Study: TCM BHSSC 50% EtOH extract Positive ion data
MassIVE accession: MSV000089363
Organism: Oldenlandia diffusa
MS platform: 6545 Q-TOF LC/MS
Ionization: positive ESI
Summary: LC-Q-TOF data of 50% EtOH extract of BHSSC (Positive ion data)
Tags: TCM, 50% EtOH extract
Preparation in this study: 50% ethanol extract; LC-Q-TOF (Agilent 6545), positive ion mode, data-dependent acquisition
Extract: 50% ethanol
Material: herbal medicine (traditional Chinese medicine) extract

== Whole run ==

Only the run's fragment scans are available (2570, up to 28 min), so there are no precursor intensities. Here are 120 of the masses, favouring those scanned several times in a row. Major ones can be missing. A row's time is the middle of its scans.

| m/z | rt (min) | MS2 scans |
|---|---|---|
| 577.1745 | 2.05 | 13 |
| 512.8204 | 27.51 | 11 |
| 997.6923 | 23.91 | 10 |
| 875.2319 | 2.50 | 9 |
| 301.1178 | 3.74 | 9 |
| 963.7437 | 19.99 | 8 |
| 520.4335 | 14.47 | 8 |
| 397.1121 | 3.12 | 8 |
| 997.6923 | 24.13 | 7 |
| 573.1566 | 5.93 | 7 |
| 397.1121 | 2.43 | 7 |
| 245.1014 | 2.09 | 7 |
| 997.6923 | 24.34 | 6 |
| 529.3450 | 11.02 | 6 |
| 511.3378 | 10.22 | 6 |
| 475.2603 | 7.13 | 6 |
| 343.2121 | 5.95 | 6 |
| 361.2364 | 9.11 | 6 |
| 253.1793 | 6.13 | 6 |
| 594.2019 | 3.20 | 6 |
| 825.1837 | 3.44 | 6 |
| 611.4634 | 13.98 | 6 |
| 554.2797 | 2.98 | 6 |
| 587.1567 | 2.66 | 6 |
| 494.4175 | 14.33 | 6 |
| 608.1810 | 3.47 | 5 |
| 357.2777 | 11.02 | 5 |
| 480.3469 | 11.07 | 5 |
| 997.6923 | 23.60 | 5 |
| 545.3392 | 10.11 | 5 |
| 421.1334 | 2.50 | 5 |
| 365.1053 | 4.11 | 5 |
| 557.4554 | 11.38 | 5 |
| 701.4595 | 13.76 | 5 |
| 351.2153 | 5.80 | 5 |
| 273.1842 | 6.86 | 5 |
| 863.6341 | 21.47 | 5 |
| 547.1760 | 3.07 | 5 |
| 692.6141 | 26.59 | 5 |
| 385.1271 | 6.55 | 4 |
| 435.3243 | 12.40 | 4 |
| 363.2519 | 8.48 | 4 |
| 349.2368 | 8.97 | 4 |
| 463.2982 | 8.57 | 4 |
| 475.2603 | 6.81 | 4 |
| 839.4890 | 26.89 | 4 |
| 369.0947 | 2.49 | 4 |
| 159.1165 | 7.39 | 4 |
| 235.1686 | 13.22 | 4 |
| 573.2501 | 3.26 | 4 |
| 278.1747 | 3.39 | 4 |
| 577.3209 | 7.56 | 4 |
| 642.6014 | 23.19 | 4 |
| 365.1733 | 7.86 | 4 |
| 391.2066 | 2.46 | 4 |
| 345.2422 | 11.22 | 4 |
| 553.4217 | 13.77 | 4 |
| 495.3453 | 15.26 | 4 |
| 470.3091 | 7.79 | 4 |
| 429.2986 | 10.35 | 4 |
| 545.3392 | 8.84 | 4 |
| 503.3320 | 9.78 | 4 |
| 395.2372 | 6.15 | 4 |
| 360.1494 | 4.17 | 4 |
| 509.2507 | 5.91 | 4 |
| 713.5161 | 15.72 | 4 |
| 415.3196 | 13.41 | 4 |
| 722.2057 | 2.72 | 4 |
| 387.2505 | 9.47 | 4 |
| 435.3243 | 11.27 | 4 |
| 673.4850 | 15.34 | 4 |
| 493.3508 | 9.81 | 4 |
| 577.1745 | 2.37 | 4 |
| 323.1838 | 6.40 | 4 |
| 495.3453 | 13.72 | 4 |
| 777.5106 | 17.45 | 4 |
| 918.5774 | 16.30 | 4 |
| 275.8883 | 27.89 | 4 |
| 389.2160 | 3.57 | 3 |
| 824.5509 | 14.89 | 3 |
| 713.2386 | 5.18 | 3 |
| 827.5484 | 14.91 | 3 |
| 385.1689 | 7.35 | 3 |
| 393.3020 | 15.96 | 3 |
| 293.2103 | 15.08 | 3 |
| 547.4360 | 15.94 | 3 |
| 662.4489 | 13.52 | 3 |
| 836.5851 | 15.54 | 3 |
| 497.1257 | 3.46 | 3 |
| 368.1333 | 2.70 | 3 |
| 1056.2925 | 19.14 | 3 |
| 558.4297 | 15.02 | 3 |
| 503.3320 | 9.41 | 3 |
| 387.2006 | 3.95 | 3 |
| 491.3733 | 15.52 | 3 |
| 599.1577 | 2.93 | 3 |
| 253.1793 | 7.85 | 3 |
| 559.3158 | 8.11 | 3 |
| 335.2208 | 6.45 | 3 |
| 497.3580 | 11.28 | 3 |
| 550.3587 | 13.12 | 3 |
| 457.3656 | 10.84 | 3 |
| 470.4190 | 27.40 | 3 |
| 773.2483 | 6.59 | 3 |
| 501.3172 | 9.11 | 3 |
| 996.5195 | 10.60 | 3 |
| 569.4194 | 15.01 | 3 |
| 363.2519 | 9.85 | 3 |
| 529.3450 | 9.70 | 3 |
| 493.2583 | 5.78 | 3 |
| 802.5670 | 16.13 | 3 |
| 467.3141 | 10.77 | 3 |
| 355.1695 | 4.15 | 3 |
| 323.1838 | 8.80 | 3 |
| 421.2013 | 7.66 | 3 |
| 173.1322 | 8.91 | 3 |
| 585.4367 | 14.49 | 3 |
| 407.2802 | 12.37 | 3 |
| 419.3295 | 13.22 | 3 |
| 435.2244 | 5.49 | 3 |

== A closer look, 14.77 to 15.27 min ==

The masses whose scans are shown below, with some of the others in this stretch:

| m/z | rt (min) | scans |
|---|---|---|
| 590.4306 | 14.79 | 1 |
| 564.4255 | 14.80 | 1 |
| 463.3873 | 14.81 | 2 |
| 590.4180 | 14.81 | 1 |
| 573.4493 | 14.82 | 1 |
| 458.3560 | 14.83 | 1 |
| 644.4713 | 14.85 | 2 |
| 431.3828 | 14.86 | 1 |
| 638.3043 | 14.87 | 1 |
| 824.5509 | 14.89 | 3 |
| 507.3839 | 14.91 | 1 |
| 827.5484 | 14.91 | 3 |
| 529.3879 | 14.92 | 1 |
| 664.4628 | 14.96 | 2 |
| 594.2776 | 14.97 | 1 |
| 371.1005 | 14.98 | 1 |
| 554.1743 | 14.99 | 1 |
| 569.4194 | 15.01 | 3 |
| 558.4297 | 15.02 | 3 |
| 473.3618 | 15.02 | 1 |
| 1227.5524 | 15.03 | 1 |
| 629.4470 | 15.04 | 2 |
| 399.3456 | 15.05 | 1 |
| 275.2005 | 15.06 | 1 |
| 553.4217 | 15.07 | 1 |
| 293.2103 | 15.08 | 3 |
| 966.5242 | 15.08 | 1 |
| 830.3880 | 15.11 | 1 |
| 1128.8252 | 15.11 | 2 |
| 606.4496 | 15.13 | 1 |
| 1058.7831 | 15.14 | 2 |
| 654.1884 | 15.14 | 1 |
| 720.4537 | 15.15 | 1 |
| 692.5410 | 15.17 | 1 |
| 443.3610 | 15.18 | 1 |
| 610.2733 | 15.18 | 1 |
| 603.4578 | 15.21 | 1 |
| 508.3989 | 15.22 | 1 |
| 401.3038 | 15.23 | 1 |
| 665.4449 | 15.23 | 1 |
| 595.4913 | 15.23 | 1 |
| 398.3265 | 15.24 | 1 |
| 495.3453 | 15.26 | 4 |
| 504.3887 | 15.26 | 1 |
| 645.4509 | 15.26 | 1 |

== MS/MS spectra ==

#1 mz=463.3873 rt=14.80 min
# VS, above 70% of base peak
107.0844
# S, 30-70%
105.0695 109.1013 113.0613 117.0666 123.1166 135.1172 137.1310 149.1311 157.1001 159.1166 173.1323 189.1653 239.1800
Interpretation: Candidate ion formulas, none certain: C28H51N2O3+ 0.34. Low-mass fragments fit 173.1323 C13H17+, 159.1166 C12H15+, 135.1172 C10H15+, 123.1166 C9H15+, 109.1013 C8H13+, 105.0695 C8H9+.

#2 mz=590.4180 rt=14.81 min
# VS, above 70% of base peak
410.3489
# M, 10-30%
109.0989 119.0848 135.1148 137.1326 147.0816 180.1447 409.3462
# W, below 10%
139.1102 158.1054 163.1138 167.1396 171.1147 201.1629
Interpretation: Low-mass fragments fit 137.1326 C10H17+.

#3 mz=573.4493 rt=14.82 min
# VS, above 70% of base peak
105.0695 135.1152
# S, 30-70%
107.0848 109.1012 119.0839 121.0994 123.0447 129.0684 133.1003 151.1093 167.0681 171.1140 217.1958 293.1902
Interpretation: Low-mass fragments fit 123.0447 C7H7O2+, 109.1012 C8H13+, 105.0695 C8H9+.

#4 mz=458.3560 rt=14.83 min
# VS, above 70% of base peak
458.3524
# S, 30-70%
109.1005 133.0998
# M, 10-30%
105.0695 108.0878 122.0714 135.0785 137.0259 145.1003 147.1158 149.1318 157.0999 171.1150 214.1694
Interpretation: Low-mass fragments fit 149.1318 C11H17+, 105.0695 C8H9+.

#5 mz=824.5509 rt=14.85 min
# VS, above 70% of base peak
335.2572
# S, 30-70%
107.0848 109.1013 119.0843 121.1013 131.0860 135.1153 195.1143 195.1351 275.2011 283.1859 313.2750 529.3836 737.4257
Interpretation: Low-mass fragments fit 131.0860 C10H11+, 121.1013 C9H13+, 109.1013 C8H13+.

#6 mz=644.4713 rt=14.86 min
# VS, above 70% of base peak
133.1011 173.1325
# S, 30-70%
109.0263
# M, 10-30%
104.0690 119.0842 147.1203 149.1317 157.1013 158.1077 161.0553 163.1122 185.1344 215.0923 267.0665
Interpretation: Low-mass fragments fit 173.1325 C13H17+, 163.1122 C11H15O+, 157.1013 C12H13+, 133.1011 C10H13+, 104.0690 C4H10NO2+.

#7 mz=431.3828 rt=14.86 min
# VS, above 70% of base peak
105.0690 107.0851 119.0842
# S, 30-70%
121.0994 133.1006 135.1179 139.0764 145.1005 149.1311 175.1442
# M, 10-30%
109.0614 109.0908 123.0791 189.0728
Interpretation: Candidate ion formulas, none certain: C24H51N2O4+ 0.12. Low-mass fragments fit 145.1005 C11H13+, 133.1006 C10H13+, 107.0851 C8H11+.

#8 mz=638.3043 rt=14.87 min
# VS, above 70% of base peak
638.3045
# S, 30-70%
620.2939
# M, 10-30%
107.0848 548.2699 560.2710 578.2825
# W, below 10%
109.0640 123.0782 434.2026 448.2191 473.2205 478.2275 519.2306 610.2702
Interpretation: Best ion formula, uncertain: C38H44N3O4S+. Estimated probability 0.77.
Fragment ions:
107.0848 C8H11+
109.0640 C7H9O+
434.2026 C25H28N3O4+
448.2191 C26H30N3O4+ loss of C12H14S
478.2275 C31H32N3S+ loss of C7H12O4
560.2710 C36H38N3OS+ loss of C2H6O3
578.2825 C36H40N3O2S+ loss of C2H4O2
610.2702 C36H40N3O4S+ loss of C2H4
620.2939 C38H42N3O3S+ loss of H2O
638.3045 C38H44N3O4S+ precursor

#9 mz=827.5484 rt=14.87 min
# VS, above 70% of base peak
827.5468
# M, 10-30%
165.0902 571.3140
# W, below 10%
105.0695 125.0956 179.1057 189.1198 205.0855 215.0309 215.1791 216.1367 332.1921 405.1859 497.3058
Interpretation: Low-mass fragments fit 105.0695 C8H9+.

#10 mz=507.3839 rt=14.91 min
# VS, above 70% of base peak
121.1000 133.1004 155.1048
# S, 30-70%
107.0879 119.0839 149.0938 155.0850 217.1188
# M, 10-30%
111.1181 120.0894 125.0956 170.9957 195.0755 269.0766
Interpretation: Low-mass fragments fit 155.0850 C12H11+.

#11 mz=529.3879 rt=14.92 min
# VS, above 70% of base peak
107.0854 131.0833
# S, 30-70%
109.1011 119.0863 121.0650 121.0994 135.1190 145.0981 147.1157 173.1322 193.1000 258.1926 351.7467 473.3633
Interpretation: Best ion formula, uncertain: C33H53O5+. Estimated probability 0.80.
Fragment ions:
107.0854 C8H11+
109.1011 C8H13+
119.0863 C9H11+
121.0650 C8H9O+
121.0994 C9H13+
147.1157 C11H15+
173.1322 C13H17+
193.1000 C15H13+
473.3633 C30H49O4+ loss of C3H4O

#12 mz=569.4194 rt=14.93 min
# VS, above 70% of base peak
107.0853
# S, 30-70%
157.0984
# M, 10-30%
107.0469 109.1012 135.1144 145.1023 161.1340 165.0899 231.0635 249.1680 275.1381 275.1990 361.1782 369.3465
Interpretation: Best ion formula, uncertain: C36H57O5+. Estimated probability 0.54.
Fragment ions:
107.0853 C8H11+
109.1012 C8H13+
165.0899 C10H13O2+
231.0635 C13H11O4+
249.1680 C12H25O5+
275.1990 C18H27O2+

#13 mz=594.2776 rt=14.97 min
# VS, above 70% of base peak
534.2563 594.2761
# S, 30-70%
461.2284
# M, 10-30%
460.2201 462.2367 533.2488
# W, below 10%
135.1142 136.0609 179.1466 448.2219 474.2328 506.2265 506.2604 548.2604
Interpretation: Losses from the precursor: C2H4O2 to 534.2563, C5H8O4 to 462.2367.

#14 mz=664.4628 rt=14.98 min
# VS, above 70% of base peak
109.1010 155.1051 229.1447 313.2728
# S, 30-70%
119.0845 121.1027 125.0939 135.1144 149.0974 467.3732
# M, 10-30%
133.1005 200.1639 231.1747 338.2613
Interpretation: Low-mass fragments fit 133.1005 C10H13+, 109.1010 C8H13+.

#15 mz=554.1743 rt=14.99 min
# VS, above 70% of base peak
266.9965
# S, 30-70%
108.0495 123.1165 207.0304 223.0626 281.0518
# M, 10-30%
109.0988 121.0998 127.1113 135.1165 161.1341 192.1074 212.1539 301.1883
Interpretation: Low-mass fragments fit 135.1165 C10H15+, 123.1165 C9H15+.

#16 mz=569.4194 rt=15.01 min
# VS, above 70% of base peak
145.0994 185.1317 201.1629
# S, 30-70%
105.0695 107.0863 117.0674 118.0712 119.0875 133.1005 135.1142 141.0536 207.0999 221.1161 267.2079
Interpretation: Low-mass fragments fit 133.1005 C10H13+, 107.0863 C8H11+, 105.0695 C8H9+.

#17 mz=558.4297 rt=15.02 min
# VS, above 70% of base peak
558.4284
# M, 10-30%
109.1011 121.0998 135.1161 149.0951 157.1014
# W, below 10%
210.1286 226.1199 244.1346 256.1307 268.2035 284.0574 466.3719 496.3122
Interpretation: Low-mass fragments fit 157.1014 C12H13+, 135.1161 C10H15+, 109.1011 C8H13+.

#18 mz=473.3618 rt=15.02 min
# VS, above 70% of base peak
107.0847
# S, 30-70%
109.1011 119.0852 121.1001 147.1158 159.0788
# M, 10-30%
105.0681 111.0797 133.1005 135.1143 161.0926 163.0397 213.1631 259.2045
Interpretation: C30H49O4+; most likely C30H48O4 as [M+H]+. No structure assigned. Estimated probability 0.83.
Fragment ions:
105.0681 C8H9+
107.0847 C8H11+
109.1011 C8H13+
111.0797 C7H11O+
119.0852 C9H11+
121.1001 C9H13+
133.1005 C10H13+
147.1158 C11H15+
159.0788 C11H11O+
163.0397 C9H7O3+
213.1631 C16H21+
259.2045 C18H27O+

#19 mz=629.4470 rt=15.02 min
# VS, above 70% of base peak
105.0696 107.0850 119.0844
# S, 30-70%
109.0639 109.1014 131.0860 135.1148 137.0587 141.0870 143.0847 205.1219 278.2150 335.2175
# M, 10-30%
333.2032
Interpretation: Low-mass fragments fit 131.0860 C10H11+, 109.1014 C8H13+, 107.0850 C8H11+, 105.0696 C8H9+.

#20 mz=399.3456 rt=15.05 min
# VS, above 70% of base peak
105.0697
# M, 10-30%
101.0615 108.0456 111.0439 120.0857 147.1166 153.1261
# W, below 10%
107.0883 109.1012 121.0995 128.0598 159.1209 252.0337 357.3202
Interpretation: Best ion formula, uncertain: C24H47O4+. The call may need more than this one scan. Estimated probability 0.70.
Fragment ions:
105.0697 C8H9+
109.1012 C8H13+
111.0439 C6H7O2+
121.0995 C9H13+
147.1166 C11H15+
153.1261 C10H17O+
Possible structures for C24H46O4 [M+H]+ (probability):
bis(7-methyloctyl) hexanedioate, CC(C)CCCCCCOC(=O)CCCCC(=O)OCCCCCCC(C)C (0.10)
not listed (0.90)

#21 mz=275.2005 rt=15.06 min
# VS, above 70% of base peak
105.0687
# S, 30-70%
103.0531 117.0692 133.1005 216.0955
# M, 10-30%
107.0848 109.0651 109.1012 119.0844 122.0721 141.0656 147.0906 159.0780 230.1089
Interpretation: The ion is C18H27O2+. Estimated probability 0.94.
Fragment ions:
103.0531 C8H7+ loss of C10H20O2
105.0687 C8H9+ loss of C10H18O2
107.0848 C8H11+ loss of C10H16O2
109.0651 C7H9O+ loss of C11H18O
109.1012 C8H13+ loss of C10H14O2
117.0692 C9H9+ loss of C9H18O2
119.0844 C9H11+ loss of C9H16O2
133.1005 C10H13+ loss of C8H14O2
Possible structures for C18H26O2 [M+H]+ (probability):
Empenthrin, C#CC(OC(=O)C1C(C=C(C)C)C1(C)C)C(C)=CCC (0.37)
Cinmethylin, Cc1ccccc1COC1CC2(C(C)C)CCC1(C)O2 (0.23)
not listed (0.40)

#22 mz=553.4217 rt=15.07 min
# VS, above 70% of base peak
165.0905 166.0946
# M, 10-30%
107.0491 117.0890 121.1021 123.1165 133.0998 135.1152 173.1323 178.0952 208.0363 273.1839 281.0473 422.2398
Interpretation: Low-mass fragments fit 173.1323 C13H17+, 123.1165 C9H15+, 121.1021 C9H13+.

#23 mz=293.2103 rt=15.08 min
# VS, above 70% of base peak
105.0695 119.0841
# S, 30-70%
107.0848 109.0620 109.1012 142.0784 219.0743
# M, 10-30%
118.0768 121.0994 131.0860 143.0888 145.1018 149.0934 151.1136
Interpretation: Best ion formula, uncertain: C18H29O3+. Estimated probability 0.74.
Fragment ions:
105.0695 C8H9+ loss of C10H20O3
107.0848 C8H11+ loss of C10H18O3
109.1012 C8H13+ loss of C10H16O3
119.0841 C9H11+ loss of C9H18O3
121.0994 C9H13+ loss of C9H16O3
131.0860 C10H11+ loss of C8H18O3
145.1018 C11H13+ loss of C7H16O3

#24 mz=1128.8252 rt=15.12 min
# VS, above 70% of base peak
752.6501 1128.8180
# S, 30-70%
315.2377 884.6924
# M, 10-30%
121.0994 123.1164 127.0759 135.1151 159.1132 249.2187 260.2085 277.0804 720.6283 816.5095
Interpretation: Low-mass fragments fit 127.0759 C7H11O2+, 123.1164 C9H15+.

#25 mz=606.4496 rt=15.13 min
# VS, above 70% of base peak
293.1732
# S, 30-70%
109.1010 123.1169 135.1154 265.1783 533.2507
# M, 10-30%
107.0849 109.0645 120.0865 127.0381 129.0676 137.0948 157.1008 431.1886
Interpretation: Low-mass fragments fit 157.1008 C12H13+, 123.1169 C9H15+, 109.1010 C8H13+.

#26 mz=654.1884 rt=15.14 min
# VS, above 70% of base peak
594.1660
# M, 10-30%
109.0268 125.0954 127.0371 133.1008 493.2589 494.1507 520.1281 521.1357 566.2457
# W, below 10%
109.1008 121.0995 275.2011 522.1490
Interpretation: Losses from the precursor: C2H4O2 to 594.1660. Low-mass fragments fit 133.1008 C10H13+, 109.1008 C8H13+.

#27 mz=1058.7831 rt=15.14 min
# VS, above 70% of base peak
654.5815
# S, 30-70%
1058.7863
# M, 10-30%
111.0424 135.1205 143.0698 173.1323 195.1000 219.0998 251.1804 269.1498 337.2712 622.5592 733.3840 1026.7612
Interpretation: Low-mass fragments fit 173.1323 C13H17+.

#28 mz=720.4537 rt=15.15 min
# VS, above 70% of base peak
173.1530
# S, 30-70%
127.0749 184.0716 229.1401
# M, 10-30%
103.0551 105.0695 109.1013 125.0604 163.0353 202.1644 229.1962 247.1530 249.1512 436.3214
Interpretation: Low-mass fragments fit 125.0604 C7H9O2+, 109.1013 C8H13+, 105.0695 C8H9+.

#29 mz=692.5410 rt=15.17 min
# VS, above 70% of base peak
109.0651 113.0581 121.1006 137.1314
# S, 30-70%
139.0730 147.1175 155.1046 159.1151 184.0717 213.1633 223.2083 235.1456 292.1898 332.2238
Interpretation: Low-mass fragments fit 121.1006 C9H13+.

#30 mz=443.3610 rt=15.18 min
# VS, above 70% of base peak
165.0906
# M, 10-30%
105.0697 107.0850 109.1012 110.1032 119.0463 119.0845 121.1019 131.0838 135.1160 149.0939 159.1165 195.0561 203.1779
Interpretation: Candidate ion formulas, none certain: C28H47N2O2+ 0.17. Low-mass fragments fit 159.1165 C12H15+, 121.1019 C9H13+, 109.1012 C8H13+, 107.0850 C8H11+, 105.0697 C8H9+.

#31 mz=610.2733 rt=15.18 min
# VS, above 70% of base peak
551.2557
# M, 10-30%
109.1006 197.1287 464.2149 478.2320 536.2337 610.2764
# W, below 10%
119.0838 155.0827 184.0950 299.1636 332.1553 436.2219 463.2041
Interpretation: Losses from the precursor: C5H8O4 to 478.2320, C6H10O4 to 464.2149. Low-mass fragments fit 109.1006 C8H13+.

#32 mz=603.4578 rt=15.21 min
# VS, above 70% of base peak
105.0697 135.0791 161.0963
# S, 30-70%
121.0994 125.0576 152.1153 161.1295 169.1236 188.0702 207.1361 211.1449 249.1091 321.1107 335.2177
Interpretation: Candidate ion formulas, none certain: C35H64NaO6+ 0.09. Low-mass fragments fit 105.0697 C8H9+.

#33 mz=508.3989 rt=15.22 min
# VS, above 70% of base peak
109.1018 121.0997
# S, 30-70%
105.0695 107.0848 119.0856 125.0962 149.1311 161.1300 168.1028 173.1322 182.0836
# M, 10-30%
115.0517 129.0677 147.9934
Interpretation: Best ion formula, uncertain: C30H54NO5+. Estimated probability 0.85.
Fragment ions:
105.0695 C8H9+
107.0848 C8H11+
109.1018 C8H13+
119.0856 C9H11+
121.0997 C9H13+
125.0962 C8H13O+
149.1311 C11H17+
168.1028 C9H14NO2+
173.1322 C13H17+

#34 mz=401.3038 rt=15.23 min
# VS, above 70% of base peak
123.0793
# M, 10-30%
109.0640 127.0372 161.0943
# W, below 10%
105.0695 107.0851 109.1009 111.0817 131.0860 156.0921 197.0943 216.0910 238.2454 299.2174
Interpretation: Best ion formula, uncertain: C26H41O3+. Estimated probability 0.68.
Fragment ions:
105.0695 C8H9+
107.0851 C8H11+
109.0640 C7H9O+
109.1009 C8H13+
123.0793 C8H11O+
127.0372 C6H7O3+
131.0860 C10H11+
161.0943 C11H13O+
197.0943 C14H13O+
Possible structures for C26H40O3 [M+H]+ (probability):
COC1(OC2CCC3C4CCC5=CC(=O)CCC5(C)C4CCC23C)CCCCC1 (0.17)
CC(CCCCC(=O)O)C1CCC2C3CCC4=CC(=O)CCC4(C)C3CCC12C (0.12)
CC(C)CC(=O)OC(C)C1CCC2C3CCC4=CC(=O)CCC4(C)C3CCC12C (0.05)
CCOC(=O)CCC(C)C1CCC2C3CCC4=CC(=O)CCC4(C)C3CCC12C (0.05)
CC(CCC(C)C1CCC2C3CCC4=CC(=O)CCC4(C)C3CCC12C)C(=O)O (0.04)
not listed (0.57)

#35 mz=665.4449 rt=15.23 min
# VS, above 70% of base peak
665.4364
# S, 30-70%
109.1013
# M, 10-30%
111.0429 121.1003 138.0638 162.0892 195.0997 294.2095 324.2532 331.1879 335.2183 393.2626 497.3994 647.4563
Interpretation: Low-mass fragments fit 109.1013 C8H13+.

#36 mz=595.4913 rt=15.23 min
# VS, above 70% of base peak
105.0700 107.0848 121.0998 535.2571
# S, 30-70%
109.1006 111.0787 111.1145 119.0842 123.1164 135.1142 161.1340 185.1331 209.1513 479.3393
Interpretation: Low-mass fragments fit 123.1164 C9H15+, 109.1006 C8H13+, 105.0700 C8H9+.

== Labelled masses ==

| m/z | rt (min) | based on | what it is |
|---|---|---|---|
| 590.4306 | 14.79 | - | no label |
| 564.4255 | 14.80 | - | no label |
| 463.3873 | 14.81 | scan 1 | no label |
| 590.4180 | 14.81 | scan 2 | no label |
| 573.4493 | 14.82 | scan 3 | no label |
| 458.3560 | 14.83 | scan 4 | no label |
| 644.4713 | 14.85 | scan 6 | no label |
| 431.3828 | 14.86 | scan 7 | no label |
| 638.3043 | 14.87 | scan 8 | tentatively C38H44N3O4S+ |
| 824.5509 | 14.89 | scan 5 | no label |
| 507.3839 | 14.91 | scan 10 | no label |
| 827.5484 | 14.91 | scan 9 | no label |
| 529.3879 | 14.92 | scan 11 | tentatively C33H53O5+ |
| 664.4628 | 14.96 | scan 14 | no label |
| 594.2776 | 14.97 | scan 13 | no label |
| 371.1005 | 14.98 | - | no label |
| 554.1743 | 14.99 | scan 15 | no label |
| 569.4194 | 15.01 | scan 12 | tentatively C36H57O5+ |
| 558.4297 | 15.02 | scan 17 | no label |
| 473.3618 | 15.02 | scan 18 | probably C30H48O4 [M+H]+ |
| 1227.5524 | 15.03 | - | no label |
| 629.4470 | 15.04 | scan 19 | no label |
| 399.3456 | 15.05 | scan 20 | tentatively C24H47O4+ |
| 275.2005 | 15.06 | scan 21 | C18H27O2+ |
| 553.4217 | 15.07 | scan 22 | no label |
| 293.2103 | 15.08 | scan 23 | tentatively C18H29O3+ |
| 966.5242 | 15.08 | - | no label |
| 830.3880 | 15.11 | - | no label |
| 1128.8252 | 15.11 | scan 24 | no label |
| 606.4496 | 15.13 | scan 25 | no label |
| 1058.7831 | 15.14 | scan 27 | no label |
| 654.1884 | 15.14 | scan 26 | no label |
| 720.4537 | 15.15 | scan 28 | no label |
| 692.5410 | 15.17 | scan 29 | no label |
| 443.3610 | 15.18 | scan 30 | no label |
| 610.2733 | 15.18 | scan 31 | no label |
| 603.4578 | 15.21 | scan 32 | no label |
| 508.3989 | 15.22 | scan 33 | tentatively C30H54NO5+ |
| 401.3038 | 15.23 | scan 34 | tentatively C26H41O3+ |
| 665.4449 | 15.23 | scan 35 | no label |
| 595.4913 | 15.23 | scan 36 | no label |
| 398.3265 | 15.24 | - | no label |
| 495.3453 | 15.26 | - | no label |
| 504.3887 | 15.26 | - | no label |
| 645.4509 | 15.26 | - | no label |